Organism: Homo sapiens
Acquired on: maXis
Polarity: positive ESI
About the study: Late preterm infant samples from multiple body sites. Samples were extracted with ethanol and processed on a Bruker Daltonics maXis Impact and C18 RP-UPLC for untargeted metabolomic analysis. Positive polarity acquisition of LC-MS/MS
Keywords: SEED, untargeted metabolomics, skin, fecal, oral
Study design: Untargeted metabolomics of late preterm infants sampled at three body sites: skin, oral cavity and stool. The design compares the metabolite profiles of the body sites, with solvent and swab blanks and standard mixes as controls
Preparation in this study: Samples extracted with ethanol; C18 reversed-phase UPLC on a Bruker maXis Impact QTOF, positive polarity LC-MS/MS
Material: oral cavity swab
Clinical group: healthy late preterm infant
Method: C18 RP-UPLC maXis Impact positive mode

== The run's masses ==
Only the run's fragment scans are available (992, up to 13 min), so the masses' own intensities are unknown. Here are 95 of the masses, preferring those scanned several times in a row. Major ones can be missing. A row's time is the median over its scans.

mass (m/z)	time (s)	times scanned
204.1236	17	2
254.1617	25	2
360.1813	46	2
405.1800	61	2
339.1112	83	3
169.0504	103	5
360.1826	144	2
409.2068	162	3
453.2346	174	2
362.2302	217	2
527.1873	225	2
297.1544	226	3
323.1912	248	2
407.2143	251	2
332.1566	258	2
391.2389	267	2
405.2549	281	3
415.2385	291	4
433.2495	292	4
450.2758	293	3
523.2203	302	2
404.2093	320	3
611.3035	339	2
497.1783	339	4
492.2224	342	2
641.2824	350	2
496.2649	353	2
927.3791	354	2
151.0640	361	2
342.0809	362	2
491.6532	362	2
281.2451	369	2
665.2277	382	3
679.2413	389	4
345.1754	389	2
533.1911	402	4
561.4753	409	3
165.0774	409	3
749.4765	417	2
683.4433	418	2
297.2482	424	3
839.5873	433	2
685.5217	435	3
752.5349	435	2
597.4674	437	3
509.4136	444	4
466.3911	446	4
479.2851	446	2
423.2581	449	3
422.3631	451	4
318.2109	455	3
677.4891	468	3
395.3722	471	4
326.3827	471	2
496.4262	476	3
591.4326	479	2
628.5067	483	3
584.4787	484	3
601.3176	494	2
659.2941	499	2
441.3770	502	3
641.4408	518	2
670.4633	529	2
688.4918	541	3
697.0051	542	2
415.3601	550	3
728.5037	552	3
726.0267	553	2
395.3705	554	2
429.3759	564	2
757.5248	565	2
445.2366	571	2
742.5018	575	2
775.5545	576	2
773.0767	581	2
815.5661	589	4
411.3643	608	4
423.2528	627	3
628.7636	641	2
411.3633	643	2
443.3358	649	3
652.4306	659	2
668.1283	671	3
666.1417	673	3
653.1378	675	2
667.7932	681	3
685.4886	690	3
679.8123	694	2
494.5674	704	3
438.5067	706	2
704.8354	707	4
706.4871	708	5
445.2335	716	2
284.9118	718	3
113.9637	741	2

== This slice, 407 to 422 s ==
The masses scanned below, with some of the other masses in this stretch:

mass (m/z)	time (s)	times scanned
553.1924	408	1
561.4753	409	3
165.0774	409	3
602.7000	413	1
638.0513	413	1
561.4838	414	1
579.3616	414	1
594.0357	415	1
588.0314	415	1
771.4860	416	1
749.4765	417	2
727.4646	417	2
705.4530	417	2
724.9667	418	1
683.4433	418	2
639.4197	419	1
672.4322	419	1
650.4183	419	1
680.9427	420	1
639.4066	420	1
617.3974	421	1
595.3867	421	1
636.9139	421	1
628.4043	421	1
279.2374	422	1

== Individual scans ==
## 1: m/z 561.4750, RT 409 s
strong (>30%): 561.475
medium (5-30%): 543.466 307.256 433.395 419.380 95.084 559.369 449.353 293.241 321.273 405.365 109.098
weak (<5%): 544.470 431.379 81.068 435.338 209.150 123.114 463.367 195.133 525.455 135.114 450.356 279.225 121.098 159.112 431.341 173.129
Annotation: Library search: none. No formula scored well. Losses from the precursor: H2O to 543.466, 2 H2O to 525.455.

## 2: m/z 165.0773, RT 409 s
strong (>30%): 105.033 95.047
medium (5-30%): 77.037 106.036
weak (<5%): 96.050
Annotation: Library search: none. Ranked ion formulas (unconfirmed): C7H9N4O+ 0.80. If right, neutral C7H8N4O, [M+H]+.

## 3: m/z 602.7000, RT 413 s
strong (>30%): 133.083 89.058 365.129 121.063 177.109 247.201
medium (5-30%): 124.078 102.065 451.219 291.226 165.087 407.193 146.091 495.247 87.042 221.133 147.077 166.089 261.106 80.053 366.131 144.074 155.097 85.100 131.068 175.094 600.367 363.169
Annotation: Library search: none. No formula scored well. By mass alone: 146.091 C5H12N3O2+, 85.100 C6H13+.

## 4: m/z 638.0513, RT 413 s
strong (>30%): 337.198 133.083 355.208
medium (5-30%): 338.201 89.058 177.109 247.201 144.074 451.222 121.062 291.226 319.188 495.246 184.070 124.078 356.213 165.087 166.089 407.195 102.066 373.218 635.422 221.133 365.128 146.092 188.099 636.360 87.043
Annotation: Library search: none. No formula scored well. By mass alone: 89.058 C4H9O2+, 87.043 C4H7O2+.

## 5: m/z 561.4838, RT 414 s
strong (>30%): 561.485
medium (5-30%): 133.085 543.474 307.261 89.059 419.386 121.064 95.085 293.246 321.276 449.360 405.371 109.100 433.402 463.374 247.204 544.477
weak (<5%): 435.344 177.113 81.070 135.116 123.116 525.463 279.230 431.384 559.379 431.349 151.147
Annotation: Composition C36H65O4+; not identified further. This scan alone may not settle the call. Confidence 0.97.
Peaks: 561.485 = precursor; 543.474 = C36H63O3+ loss of H2O; 525.463 = C36H61O2+ loss of 2 H2O; 449.360 = C28H49O4+; 435.344 = C27H47O4+; 433.402 = C29H53O2+; 431.349 = C28H47O3+; 419.386 = C28H51O2+; 405.371 = C27H49O2+; 321.276 = C21H37O2+; 307.261 = C20H35O2+; 293.246 = C19H33O2+; 279.230 = C18H31O2+; 247.204 = C17H27O+; 151.147 = C11H19+; 135.116 = C10H15+; 123.116 = C9H15+; 121.064 = C8H9O+; 109.100 = C8H13+; 95.085 = C7H11+; 81.070 = C6H9+

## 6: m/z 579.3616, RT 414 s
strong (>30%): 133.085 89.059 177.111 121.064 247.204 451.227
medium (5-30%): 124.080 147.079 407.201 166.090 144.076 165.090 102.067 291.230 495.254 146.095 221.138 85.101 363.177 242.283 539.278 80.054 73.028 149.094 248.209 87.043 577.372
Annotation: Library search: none. No formula scored well. By mass alone: 89.059 C4H9O2+, 87.043 C4H7O2+, 85.101 C6H13+, 73.028 C3H5O2+.

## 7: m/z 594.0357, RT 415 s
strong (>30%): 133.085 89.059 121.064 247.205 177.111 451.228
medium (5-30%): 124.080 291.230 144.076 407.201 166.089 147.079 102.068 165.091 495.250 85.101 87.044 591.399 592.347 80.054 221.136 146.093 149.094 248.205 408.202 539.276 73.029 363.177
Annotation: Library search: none. No formula scored well. By mass alone: 89.059 C4H9O2+, 87.044 C4H7O2+, 85.101 C6H13+, 73.029 C3H5O2+.

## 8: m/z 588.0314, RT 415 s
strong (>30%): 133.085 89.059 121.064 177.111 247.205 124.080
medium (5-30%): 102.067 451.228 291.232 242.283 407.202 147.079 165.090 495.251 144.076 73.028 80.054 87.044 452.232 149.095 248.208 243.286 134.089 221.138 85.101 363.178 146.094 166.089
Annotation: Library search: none. No formula scored well. By mass alone: 89.059 C4H9O2+, 87.044 C4H7O2+, 85.101 C6H13+, 73.028 C3H5O2+.

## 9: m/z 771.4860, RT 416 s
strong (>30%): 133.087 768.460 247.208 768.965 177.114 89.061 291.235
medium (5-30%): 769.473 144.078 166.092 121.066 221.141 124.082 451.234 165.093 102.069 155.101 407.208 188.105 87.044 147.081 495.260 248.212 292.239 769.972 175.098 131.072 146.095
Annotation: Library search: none. No formula scored well. By mass alone: 89.061 C4H9O2+, 87.044 C4H7O2+.

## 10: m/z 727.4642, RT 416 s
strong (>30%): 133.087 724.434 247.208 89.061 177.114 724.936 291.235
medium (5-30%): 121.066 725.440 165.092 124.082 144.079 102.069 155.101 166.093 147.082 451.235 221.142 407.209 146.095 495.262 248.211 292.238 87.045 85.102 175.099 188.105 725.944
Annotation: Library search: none. No formula scored well. By mass alone: 89.061 C4H9O2+, 87.045 C4H7O2+, 85.102 C6H13+.

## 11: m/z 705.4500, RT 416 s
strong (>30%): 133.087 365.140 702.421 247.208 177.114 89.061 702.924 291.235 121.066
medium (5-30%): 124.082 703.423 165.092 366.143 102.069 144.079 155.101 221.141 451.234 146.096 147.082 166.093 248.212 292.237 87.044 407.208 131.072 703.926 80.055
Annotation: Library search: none. No formula scored well. By mass alone: 89.061 C4H9O2+, 87.044 C4H7O2+.

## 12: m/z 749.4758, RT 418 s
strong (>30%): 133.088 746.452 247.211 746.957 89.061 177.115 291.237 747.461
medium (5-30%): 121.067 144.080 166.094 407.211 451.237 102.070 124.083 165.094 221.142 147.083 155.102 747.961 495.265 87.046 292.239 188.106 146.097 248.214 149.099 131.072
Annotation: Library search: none. No formula scored well. By mass alone: 89.061 C4H9O2+, 87.046 C4H7O2+.

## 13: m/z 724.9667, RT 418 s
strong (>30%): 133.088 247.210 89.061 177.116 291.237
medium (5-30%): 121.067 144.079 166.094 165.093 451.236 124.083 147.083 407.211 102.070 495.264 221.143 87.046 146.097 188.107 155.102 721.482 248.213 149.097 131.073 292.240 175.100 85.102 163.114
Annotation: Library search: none. No formula scored well. By mass alone: 89.061 C4H9O2+, 87.046 C4H7O2+, 85.102 C6H13+.

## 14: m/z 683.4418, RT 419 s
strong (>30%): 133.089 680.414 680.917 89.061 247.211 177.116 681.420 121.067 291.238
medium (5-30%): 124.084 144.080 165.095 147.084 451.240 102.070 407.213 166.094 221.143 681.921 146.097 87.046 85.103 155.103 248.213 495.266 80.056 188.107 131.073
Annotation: Best ion formula, uncertain: C35H64NaO11+. This scan alone may not settle the call.

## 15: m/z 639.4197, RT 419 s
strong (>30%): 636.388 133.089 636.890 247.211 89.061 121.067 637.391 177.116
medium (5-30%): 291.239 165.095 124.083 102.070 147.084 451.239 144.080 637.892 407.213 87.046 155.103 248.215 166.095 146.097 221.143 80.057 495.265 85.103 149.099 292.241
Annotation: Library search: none. No formula scored well. By mass alone: 89.061 C4H9O2+, 87.046 C4H7O2+, 85.103 C6H13+.

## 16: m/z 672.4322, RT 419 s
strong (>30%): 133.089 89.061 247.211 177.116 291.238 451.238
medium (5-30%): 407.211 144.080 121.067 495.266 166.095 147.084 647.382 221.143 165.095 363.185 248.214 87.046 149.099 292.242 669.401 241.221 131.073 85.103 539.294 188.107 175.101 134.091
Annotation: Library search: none. No formula scored well. By mass alone: 89.061 C4H9O2+, 87.046 C4H7O2+, 85.103 C6H13+.

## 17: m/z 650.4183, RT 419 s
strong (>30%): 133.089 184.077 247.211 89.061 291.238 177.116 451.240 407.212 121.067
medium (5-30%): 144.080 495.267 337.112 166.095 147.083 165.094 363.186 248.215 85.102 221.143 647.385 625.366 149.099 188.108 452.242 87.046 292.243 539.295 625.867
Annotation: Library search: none. No formula scored well. By mass alone: 89.061 C4H9O2+, 87.046 C4H7O2+, 85.102 C6H13+.

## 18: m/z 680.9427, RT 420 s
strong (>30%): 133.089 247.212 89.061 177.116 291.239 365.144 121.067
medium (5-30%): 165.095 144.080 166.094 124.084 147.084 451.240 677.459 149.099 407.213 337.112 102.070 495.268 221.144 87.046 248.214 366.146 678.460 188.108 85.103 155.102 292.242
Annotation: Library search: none. No formula scored well. By mass alone: 89.061 C4H9O2+, 87.046 C4H7O2+, 85.103 C6H13+.

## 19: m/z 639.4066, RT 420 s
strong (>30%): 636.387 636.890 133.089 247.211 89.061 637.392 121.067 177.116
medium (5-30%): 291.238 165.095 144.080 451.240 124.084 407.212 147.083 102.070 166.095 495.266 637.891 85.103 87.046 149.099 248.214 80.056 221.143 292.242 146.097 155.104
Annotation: Best ion formula, uncertain: C33H60NaO10+. This scan alone may not settle the call.

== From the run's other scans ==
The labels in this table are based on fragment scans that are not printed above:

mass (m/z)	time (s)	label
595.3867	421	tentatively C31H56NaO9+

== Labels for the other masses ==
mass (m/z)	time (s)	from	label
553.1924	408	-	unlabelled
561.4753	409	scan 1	unlabelled
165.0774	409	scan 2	unlabelled
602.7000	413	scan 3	unlabelled
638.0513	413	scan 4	unlabelled
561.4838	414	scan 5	probably C36H65O4+
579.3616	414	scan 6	unlabelled
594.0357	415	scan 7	unlabelled
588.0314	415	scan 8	unlabelled
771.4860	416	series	probably a PEG-type polymer or detergent, in a series 44.026 Da apart in neutral mass
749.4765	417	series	probably a PEG-type polymer or detergent, in a series 44.026 Da apart in neutral mass
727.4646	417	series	probably a PEG-type polymer or detergent, in a series 44.026 Da apart in neutral mass
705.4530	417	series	probably a PEG-type polymer or detergent, in a series 44.026 Da apart in neutral mass
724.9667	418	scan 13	unlabelled
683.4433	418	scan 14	tentatively C35H64NaO11+, in a PEG-type series, so probably a contaminant
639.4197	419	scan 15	unlabelled
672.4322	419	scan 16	unlabelled
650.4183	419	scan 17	unlabelled
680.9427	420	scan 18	unlabelled
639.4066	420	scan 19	tentatively C33H60NaO10+
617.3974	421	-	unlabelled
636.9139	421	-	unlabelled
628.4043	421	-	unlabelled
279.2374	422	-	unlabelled